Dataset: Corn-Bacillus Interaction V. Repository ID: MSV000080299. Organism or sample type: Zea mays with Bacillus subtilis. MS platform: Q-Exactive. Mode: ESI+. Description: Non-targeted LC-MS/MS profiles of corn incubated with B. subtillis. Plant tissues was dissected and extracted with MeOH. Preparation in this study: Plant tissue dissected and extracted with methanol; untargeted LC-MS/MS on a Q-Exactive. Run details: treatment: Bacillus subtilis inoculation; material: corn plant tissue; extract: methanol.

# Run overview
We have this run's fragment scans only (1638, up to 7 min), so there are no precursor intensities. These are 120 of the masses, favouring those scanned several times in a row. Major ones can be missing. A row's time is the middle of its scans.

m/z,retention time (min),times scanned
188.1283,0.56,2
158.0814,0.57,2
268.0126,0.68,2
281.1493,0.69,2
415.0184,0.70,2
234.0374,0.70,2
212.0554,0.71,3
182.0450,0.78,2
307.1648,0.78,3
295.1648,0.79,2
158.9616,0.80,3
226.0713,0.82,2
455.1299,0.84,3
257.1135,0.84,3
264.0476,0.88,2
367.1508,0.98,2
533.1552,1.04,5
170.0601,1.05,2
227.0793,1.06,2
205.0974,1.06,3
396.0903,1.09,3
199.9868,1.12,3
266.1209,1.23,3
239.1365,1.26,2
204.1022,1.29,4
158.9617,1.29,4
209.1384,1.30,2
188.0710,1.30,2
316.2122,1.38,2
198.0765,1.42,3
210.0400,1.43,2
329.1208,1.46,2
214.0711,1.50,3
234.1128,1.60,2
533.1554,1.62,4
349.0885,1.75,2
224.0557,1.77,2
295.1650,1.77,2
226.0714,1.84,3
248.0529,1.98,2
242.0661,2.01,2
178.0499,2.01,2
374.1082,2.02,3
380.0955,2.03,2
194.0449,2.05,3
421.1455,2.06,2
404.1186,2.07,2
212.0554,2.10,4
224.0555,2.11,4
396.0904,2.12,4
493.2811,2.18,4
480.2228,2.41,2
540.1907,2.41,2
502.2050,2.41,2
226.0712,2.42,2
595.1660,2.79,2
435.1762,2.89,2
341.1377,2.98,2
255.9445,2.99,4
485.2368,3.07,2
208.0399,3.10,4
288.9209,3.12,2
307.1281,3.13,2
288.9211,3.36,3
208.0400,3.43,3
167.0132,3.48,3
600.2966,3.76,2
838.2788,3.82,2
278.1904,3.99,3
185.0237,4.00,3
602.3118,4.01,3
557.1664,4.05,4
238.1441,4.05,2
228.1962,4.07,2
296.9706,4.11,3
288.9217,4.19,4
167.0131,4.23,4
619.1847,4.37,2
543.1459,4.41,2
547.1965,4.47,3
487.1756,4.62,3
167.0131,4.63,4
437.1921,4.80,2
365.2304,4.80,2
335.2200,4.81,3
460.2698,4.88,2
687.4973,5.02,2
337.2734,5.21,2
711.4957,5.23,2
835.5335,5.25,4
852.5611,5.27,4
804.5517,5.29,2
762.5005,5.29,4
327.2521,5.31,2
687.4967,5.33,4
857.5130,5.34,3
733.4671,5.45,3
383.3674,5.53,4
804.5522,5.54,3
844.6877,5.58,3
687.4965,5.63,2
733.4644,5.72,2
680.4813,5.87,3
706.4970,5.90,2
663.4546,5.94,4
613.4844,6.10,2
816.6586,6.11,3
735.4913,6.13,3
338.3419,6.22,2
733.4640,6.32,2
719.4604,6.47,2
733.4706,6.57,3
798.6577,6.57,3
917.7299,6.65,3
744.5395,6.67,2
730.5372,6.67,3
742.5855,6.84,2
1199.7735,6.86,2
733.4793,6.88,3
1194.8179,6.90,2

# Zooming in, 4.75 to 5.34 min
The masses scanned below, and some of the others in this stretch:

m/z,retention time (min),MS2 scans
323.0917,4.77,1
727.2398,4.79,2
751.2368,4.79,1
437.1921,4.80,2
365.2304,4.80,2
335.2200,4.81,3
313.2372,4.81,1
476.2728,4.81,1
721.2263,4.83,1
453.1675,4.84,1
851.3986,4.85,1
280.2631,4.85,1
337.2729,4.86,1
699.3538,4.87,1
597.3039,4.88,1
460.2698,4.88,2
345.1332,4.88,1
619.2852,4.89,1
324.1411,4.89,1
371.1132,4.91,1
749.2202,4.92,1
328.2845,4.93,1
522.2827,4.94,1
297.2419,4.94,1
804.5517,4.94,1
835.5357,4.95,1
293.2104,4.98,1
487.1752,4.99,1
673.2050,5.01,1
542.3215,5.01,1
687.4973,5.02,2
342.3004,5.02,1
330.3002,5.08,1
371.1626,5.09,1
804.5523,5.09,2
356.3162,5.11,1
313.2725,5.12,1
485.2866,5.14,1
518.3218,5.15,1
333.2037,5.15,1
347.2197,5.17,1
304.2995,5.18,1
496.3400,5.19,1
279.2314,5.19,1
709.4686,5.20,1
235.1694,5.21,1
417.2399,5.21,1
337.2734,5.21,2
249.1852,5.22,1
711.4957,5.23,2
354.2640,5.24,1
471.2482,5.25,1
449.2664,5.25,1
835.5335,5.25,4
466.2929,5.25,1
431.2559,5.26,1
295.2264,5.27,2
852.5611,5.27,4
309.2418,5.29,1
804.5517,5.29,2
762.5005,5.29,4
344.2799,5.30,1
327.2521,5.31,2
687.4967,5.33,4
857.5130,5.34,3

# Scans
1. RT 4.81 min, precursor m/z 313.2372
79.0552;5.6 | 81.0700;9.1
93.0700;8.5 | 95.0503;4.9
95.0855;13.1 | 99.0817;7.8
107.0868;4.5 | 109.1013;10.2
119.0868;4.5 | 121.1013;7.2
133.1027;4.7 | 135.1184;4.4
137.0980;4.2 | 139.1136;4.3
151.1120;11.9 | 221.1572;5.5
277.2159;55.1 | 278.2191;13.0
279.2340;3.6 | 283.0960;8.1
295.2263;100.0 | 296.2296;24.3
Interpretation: Likely formula C18H32O4 ([M+H]+, ion C18H33O4+). Confidence 0.82.
Fragment ions:
  295.2263 C18H31O3+ (loss of H2O)
  277.2159 C18H29O2+ (loss of 2 H2O)
  151.1120 C10H15O+
  121.1013 C9H13+
  109.1013 C8H13+
  95.0855 C7H11+
  93.0700 C7H9+
  81.0700 C6H9+
  79.0552 C6H7+

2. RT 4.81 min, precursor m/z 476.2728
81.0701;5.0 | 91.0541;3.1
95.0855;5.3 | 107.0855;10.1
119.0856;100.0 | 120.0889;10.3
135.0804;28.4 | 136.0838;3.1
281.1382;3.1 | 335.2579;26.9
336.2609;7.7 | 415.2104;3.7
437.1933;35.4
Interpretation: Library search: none. No confident formula. By mass alone: 135.0804 C9H11O+, 119.0856 C9H11+, 107.0855 C8H11+, 95.0855 C7H11+.

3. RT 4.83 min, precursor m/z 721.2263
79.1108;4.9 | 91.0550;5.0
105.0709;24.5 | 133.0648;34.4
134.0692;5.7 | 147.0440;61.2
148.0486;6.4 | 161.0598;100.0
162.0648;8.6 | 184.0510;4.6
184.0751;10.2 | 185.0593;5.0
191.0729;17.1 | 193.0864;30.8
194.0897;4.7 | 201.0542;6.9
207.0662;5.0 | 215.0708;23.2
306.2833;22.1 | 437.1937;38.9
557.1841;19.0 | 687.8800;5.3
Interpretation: [M+Na]+ of C39H38O12; best candidate, uncertain: Dadahol A, COc1cc(C(O)C(COC(=O)C=Cc2ccc(O)cc2)Oc2c(OC)cc(C=CCOC(=O)C=Cc3ccc(O)cc3)cc2OC)ccc1O. Confidence 0.65.
Structure candidates for C39H38O12 [M+Na]+, most likely first:
  Dadahol A, COc1cc(C(O)C(COC(=O)C=Cc2ccc(O)cc2)Oc2c(OC)cc(C=CCOC(=O)C=Cc3ccc(O)cc3)cc2OC)ccc1O: 65%
  COc1cc(C(OC(=O)C=Cc2ccc(O)cc2)C(COC(=O)C=Cc2ccc(O)cc2)Oc2c(OC)cc(C=CCO)cc2OC)ccc1O (in silico): 3%
  other: 32%
Fragment ions:
  437.1937 C24H30NaO6+
  215.0708 C13H11O3+
  207.0662 C11H11O4+
  201.0542 C12H9O3+
  193.0864 C11H13O3+
  185.0593 C12H9O2+
  161.0598 C10H9O2+
  147.0440 C9H7O2+
  133.0648 C9H9O+
  91.0550 C7H7+

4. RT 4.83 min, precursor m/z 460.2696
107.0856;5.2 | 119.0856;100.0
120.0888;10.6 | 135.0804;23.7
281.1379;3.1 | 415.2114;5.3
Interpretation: Likely formula C26H34O6 ([M+NH4]+, ion C26H38NO6+). This scan alone may not settle the call. Confidence 0.76.
Fragment ions:
  415.2114 C24H31O6+ (loss of C2H7N)
  135.0804 C9H11O+
  119.0856 C9H11+
  107.0856 C8H11+

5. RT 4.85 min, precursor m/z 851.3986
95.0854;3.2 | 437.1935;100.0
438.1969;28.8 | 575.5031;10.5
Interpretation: Tentative composition C48H60NaO12+. Confidence 0.56.
Fragment ions:
  437.1935 C24H30NaO6+

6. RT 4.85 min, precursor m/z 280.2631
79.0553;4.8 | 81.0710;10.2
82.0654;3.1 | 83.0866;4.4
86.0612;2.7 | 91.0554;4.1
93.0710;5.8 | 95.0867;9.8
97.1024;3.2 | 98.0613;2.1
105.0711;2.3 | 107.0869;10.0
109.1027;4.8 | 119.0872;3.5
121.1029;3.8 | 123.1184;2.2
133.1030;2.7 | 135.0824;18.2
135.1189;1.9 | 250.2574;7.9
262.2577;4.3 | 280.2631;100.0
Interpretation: Tentative composition C18H34NO+. Another ion of the same compound would help confirm this.

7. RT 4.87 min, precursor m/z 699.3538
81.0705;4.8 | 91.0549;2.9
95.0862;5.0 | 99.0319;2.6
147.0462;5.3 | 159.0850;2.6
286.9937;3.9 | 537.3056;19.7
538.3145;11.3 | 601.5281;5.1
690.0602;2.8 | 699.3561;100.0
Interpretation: Tentative composition C33H56NaO14+. Confidence 0.66.
Fragment ions:
  699.3561 C33H56NaO14+ (precursor)
  538.3145 C29H46O9+•
  95.0862 C7H11+
  91.0549 C7H7+
  81.0705 C6H9+

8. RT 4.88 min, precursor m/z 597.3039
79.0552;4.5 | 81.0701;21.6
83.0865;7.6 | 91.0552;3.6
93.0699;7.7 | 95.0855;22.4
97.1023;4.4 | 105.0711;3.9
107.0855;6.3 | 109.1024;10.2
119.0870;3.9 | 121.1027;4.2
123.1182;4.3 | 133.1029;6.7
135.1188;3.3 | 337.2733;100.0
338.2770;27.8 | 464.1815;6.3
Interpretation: A weak lead: LPI 18:2, C27H49O12P, [M+H]+. This scan alone may not settle the call. Confidence 0.55.
Fragment ions:
  337.2733 C21H37O3+
  107.0855 C8H11+
  95.0855 C7H11+
  93.0699 C7H9+
  83.0865 C6H11+
  81.0701 C6H9+
  79.0552 C6H7+

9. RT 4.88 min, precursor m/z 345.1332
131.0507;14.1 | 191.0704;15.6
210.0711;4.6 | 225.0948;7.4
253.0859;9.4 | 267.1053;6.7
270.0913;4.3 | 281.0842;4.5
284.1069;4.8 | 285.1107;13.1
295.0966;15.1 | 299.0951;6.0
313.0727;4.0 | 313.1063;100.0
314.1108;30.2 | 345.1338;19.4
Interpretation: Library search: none. No confident formula. Neutral losses: CH4O to 313.1063, C2H4O2 to 285.1107.

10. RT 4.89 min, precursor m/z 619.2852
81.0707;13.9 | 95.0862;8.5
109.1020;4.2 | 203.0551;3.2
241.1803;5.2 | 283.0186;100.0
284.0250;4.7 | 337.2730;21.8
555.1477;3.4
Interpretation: Comes out with scan 8, and together they fit one molecule, C27H49O12P, as [M+H]+ there and [M+Na]+ here. Likely the lipid LPI 18:2 (C27H49O12P, [M+Na]+). Confidence 0.90.
Fragment ions:
  283.0186 C6H13NaO9P+
  241.1803 C14H25O3+
  109.1020 C8H13+
  95.0862 C7H11+
  81.0707 C6H9+

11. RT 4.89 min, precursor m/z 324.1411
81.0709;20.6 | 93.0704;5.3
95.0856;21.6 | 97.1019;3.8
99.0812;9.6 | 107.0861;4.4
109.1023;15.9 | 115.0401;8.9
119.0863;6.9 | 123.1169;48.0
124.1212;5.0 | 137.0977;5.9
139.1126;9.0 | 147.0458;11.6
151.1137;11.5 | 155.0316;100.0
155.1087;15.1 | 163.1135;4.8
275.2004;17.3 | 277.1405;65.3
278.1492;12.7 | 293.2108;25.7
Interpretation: Likely formula C14H23NO6 ([M+Na]+, ion C14H23NNaO6+). Confidence 0.80.
Fragment ions:
  155.0316 C5H8NaO4+
  139.1126 C9H15O+
  123.1169 C9H15+
  119.0863 C9H11+
  107.0861 C8H11+
  99.0812 C6H11O+
  95.0856 C7H11+
  93.0704 C7H9+
  81.0709 C6H9+

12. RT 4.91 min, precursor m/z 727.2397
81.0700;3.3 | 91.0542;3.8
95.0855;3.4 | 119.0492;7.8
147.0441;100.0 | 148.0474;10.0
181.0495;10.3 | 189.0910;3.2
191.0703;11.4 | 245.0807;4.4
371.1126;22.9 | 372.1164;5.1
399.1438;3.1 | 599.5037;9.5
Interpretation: Tentative composition C40H39O13+. Confidence 0.77.
Fragment ions:
  371.1126 C20H19O7+
  245.0807 C14H13O4+
  191.0703 C11H11O3+
  181.0495 C9H9O4+
  147.0441 C9H7O2+
  119.0492 C8H7O+

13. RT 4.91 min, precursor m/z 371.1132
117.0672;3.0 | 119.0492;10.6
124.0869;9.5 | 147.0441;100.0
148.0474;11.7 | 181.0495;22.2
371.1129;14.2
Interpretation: Likely formula C20H18O7 ([M+H]+, ion C20H19O7+). Confidence 0.75.
Structure candidates for C20H18O7 [M+H]+, most likely first:
  COc1cc(C=CC(=O)OC(=O)C=Cc2ccc(O)cc2)cc(OC)c1O: 11%
  COc1cc(C=CC(=O)Oc2ccc(C=CC(=O)O)cc2)cc(OC)c1O (in silico): 5%
  COc1cc(C=CC(=O)O)cc(OC)c1OC(=O)C=Cc1ccc(O)cc1 (in silico): 3%
  other: 81%
Fragment ions:
  371.1129 C20H19O7+ (precursor)
  181.0495 C9H9O4+
  147.0441 C9H7O2+
  119.0492 C8H7O+

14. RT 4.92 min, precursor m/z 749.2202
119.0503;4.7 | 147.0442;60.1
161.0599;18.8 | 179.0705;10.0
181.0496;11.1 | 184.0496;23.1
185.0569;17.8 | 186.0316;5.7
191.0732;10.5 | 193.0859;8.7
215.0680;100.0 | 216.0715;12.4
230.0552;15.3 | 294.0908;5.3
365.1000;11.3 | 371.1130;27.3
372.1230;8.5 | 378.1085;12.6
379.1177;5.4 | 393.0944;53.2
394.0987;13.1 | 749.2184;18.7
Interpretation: Likely formula C40H38O13 ([M+Na]+, ion C40H38NaO13+). Confidence 0.81.
Fragment ions:
  749.2184 C40H38NaO13+ (precursor)
  393.0944 C20H18NaO7+
  379.1177 C22H19O6+
  371.1130 C20H19O7+
  365.1000 C19H18NaO6+
  230.0552 C11H11NaO4+•
  215.0680 C11H12NaO3+
  193.0859 C11H13O3+
  185.0569 C10H10NaO2+
  184.0496 C10H9NaO2+•
  181.0496 C9H9O4+
  179.0705 C10H11O3+
  161.0599 C10H9O2+
  147.0442 C9H7O2+

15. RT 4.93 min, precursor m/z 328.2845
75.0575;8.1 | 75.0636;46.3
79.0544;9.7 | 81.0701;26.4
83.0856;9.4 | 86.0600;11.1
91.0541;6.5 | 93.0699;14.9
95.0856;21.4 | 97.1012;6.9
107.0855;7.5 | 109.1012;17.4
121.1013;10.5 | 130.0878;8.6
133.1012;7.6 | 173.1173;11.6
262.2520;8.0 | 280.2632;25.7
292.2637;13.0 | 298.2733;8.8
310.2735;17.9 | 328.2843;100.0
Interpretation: Composition C19H38NO3+; not identified further. This scan alone may not settle the call. Confidence 0.97.
Fragment ions:
  328.2843 C19H38NO3+ (precursor)
  310.2735 C19H36NO2+ (loss of H2O)
  298.2733 C18H36NO2+ (loss of CH2O)
  292.2637 C19H34NO+ (loss of 2 H2O)
  280.2632 C18H34NO+ (loss of CH4O2)
  262.2520 C18H32N+
  173.1173 C9H17O3+
  133.1012 C10H13+
  121.1013 C9H13+
  109.1012 C8H13+
  107.0855 C8H11+
  97.1012 C7H13+
  95.0856 C7H11+
  93.0699 C7H9+
  91.0541 C7H7+
  86.0600 C4H8NO+
  83.0856 C6H11+
  81.0701 C6H9+
  79.0544 C6H7+

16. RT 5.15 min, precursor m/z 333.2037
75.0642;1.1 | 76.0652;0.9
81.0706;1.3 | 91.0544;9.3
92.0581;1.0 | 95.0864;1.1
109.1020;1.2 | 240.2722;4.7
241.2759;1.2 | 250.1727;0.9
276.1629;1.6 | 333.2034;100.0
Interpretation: Likely formula C18H30O4 ([M+Na]+, ion C18H30NaO4+). Confidence 0.93.
Fragment ions:
  333.2034 C18H30NaO4+ (precursor)
  109.1020 C8H13+
  95.0864 C7H11+
  91.0544 C7H7+
  81.0706 C6H9+

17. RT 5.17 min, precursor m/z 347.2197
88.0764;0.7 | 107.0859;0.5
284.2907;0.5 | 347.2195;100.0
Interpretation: Composition C19H32NaO4+; not identified further. This scan alone may not settle the call.

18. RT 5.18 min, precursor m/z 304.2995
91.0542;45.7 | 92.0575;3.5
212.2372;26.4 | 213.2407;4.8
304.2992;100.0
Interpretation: [M]+ of C21H38N; a weak lead is Benzododecinium, CCCCCCCCCCCC[N+](C)(C)Cc1ccccc1 or something close to it. Confidence 0.67. Class: Benzene and substituted derivatives.
Fragment ions:
  304.2992 C21H38N+ (precursor)
  212.2372 C14H30N+ (loss of C7H8)
  91.0542 C7H7+

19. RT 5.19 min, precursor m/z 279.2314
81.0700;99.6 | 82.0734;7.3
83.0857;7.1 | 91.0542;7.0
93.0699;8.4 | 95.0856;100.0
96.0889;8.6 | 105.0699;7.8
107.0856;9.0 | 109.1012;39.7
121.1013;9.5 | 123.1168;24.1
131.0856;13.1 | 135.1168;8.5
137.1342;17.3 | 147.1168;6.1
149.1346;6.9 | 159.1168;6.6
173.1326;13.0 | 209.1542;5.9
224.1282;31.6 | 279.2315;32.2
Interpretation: Likely the lipid FA 18:3 (C18H30O2, [M+H]+). Confidence 0.83.
Fragment ions:
  279.2315 C18H31O2+ (precursor)
  209.1542 C13H21O2+ (loss of C5H10)
  147.1168 C11H15+
  135.1168 C10H15+
  131.0856 C10H11+
  123.1168 C9H15+
  121.1013 C9H13+
  109.1012 C8H13+
  107.0856 C8H11+
  105.0699 C8H9+
  95.0856 C7H11+
  93.0699 C7H9+
  91.0542 C7H7+
  83.0857 C6H11+
  81.0700 C6H9+

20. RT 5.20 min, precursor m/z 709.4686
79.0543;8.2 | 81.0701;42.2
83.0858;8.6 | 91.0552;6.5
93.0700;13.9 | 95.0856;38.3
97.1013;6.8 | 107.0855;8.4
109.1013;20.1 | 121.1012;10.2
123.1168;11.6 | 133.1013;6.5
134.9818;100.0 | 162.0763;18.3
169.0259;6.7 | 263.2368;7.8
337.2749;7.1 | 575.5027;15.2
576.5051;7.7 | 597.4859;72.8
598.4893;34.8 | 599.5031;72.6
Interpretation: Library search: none. No confident formula. By mass alone: 133.1013 C10H13+, 123.1168 C9H15+, 121.1012 C9H13+, 109.1013 C8H13+, 107.0855 C8H11+, 97.1013 C7H13+, 95.0856 C7H11+, 93.0700 C7H9+, 83.0858 C6H11+, 81.0701 C6H9+, 79.0543 C6H7+.

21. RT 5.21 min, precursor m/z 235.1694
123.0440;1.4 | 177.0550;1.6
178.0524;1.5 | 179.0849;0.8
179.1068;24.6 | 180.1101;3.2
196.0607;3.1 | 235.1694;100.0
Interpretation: Likely formula C15H22O2 ([M+H]+, ion C15H23O2+). This scan alone may not settle the call. Confidence 0.83.
Fragment ions:
  235.1694 C15H23O2+ (precursor)
  179.1068 C11H15O2+ (loss of C4H8)
  123.0440 C7H7O2+

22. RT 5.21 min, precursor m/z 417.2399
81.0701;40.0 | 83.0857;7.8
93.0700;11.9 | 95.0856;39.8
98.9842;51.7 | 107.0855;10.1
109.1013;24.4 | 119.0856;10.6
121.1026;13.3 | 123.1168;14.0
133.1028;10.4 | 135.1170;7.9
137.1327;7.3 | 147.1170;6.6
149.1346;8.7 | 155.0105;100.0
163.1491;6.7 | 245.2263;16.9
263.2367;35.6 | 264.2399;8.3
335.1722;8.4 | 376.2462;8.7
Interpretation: Tentative composition C21H38O6P+. Confidence 0.64.
Structure candidates for C21H37O6P [M+H]+, most likely first:
  CPA(18:2(9Z,12Z)/0:0), CCCCCC=CCC=CCCCCCCCC(=O)OCC1COP(=O)(O)O1: 43%
  other: 57%
Fragment ions:
  263.2367 C18H31O+
  245.2263 C18H29+
  163.1491 C12H19+
  155.0105 C3H8O5P+
  147.1170 C11H15+
  137.1327 C10H17+
  135.1170 C10H15+
  123.1168 C9H15+
  119.0856 C9H11+
  109.1013 C8H13+
  107.0855 C8H11+
  98.9842 H4O4P+
  95.0856 C7H11+
  93.0700 C7H9+
  83.0857 C6H11+
  81.0701 C6H9+

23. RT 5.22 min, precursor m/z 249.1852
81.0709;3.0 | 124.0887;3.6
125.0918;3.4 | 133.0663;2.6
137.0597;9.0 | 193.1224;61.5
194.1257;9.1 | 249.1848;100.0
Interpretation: Composition C16H25O2+; not identified further. This scan alone may not settle the call. Confidence 0.98.
Fragment ions:
  249.1848 C16H25O2+ (precursor)
  193.1224 C12H17O2+ (loss of C4H8)
  137.0597 C8H9O2+
  81.0709 C6H9+

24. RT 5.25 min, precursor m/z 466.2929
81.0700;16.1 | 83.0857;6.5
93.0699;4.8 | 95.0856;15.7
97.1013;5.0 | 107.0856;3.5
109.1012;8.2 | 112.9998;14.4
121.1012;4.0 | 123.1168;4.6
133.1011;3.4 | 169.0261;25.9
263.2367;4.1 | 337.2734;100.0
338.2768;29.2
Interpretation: [M+NH4]+ of C22H41O7P; a weak lead is CCCCCC=CCC=CCCCCCCCC(=O)OCC(O)COP(=O)(O)OC or something close to it. Confidence 0.52. Class: Glycerophospholipids.
Fragment ions:
  337.2734 C21H37O3+
  263.2367 C18H31O+
  169.0261 C4H10O5P+
  123.1168 C9H15+
  112.9998 CH6O4P+
  109.1012 C8H13+
  97.1013 C7H13+
  95.0856 C7H11+
  93.0699 C7H9+
  83.0857 C6H11+
  81.0700 C6H9+

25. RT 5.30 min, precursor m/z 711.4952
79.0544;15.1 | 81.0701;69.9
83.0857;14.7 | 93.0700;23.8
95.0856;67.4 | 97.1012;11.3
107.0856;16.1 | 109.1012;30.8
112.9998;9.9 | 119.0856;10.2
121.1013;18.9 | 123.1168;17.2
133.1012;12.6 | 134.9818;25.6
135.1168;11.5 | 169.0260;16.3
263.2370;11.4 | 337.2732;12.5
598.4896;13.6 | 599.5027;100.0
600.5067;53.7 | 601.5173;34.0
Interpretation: [M+H]+ of C40H71O8P; a weak lead is CCCCCC=CCC=CCCCCCCCC(=O)OCC(COP(=O)(O)OC)OC(=O)CCCCCCCC=CCC=CCCCCC or something close to it. Confidence 0.55. Class: Glycerophospholipids.
Fragment ions:
  601.5173 C39H69O4+
  599.5027 C39H67O4+
  337.2732 C21H37O3+
  263.2370 C18H31O+
  169.0260 C4H10O5P+
  135.1168 C10H15+
  133.1012 C10H13+
  123.1168 C9H15+
  121.1013 C9H13+
  119.0856 C9H11+
  112.9998 CH6O4P+
  109.1012 C8H13+
  107.0856 C8H11+
  97.1012 C7H13+
  95.0856 C7H11+
  93.0700 C7H9+
  83.0857 C6H11+
  81.0701 C6H9+
  79.0544 C6H7+

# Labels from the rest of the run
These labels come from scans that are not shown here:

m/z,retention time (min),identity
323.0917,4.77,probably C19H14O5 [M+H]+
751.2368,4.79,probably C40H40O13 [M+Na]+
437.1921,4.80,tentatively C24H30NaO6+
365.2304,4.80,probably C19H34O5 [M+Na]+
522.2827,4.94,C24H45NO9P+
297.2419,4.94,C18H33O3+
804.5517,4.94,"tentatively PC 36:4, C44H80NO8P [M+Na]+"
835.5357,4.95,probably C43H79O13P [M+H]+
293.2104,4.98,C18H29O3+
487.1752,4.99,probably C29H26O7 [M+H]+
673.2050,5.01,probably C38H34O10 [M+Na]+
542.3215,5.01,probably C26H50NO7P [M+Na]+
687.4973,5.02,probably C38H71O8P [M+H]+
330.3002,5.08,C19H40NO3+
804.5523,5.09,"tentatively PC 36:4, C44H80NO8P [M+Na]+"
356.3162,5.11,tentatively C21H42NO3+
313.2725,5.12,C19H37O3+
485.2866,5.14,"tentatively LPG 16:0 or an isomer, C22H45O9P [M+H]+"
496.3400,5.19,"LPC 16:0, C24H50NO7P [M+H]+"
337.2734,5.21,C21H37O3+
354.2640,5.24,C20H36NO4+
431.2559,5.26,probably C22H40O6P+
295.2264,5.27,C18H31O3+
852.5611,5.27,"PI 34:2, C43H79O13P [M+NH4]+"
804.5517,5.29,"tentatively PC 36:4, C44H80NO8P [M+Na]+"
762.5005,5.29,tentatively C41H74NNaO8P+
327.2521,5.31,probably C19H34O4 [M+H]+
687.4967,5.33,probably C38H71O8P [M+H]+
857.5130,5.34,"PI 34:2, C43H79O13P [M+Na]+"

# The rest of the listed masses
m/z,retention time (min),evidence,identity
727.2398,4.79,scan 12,tentatively C40H39O13+
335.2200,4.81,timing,probably [M+Na]+ of the molecule that gives 313.2372 (C18H32O4)
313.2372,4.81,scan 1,probably C18H32O4 [M+H]+
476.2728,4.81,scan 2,unlabelled
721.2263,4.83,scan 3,"tentatively Dadahol A, C39H38O12 [M+Na]+"
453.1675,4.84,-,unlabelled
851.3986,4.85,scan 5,tentatively C48H60NaO12+
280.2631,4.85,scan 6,tentatively C18H34NO+
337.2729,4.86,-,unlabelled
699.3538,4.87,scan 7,tentatively C33H56NaO14+
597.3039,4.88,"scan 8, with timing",probably [M+H]+ of the molecule that gives 619.2852 (likely LPI 18:2)
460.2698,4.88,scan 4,probably C26H34O6 [M+NH4]+
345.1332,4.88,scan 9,unlabelled
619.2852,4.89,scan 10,"likely LPI 18:2, C27H49O12P [M+Na]+"
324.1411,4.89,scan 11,probably C14H23NO6 [M+Na]+
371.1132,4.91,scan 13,probably C20H18O7 [M+H]+
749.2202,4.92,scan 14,probably C40H38O13 [M+Na]+
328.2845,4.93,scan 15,probably C19H38NO3+
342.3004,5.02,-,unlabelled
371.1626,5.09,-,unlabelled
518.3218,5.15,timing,probably [M+Na]+ of the molecule that gives 496.3400 (LPC 16:0)
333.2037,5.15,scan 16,probably C18H30O4 [M+Na]+
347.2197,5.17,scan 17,probably C19H32NaO4+
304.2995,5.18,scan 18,"tentatively Benzododecinium or an isomer, C21H38N [M]+, usually a lab contaminant"
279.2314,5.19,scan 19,"likely FA 18:3, C18H30O2 [M+H]+"
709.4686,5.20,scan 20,unlabelled
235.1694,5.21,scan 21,probably C15H22O2 [M+H]+
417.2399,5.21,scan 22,tentatively C21H38O6P+
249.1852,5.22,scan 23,probably C16H25O2+
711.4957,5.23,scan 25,"tentatively CCCCCC=CCC=CCCCCCCCC(=O)OCC(COP(=O)(O)OC)OC(=O)CCCCCCCC=CCC=CCCCCC or an isomer, C40H71O8P [M+H]+"
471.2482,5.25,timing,probably [M+Na]+ of the molecule that gives 466.2929 (tentatively CCCCCC=CCC=CCCCCCCCC(=O)OCC(O)COP(=O)(O)OC or an isomer)
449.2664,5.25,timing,probably [M+H]+ of the molecule that gives 466.2929 (tentatively CCCCCC=CCC=CCCCCCCCC(=O)OCC(O)COP(=O)(O)OC or an isomer)
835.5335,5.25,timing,probably [M+H]+ of the molecule that gives 852.5611 (PI 34:2)
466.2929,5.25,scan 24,"tentatively CCCCCC=CCC=CCCCCCCCC(=O)OCC(O)COP(=O)(O)OC or an isomer, C22H41O7P [M+NH4]+"
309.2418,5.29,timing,probably [M+H-H2O]+ of the molecule that gives 327.2521 (C19H34O4)
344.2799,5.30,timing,probably [M+NH4]+ of the molecule that gives 327.2521 (C19H34O4)

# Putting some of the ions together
- At 4.81 min, 2 masses probably come from one molecule, C18H32O4: 313.2372 [M+H]+ and 335.2200 [M+Na]+.
- At 4.89 min, 2 masses probably come from one molecule, likely LPI 18:2 (C27H49O12P): 619.2852 [M+Na]+ and 597.3039 [M+H]+.
- At 5.19 min, 2 masses probably come from one molecule, LPC 16:0 (C24H50NO7P): 496.3400 [M+H]+ and 518.3218 [M+Na]+.
- At 5.25 min, 3 masses probably come from one molecule, tentatively CCCCCC=CCC=CCCCCCCCC(=O)OCC(O)COP(=O)(O)OC or an isomer (C22H41O7P): 466.2929 [M+NH4]+, 449.2664 [M+H]+ and 471.2482 [M+Na]+.
- At 5.27 min, 2 masses probably come from one molecule, PI 34:2 (C43H79O13P): 852.5611 [M+NH4]+ and 835.5335 [M+H]+.
- At 5.31 min, 3 masses probably come from one molecule, C19H34O4: 327.2521 [M+H]+, 344.2799 [M+NH4]+ and 309.2418 [M+H-H2O]+.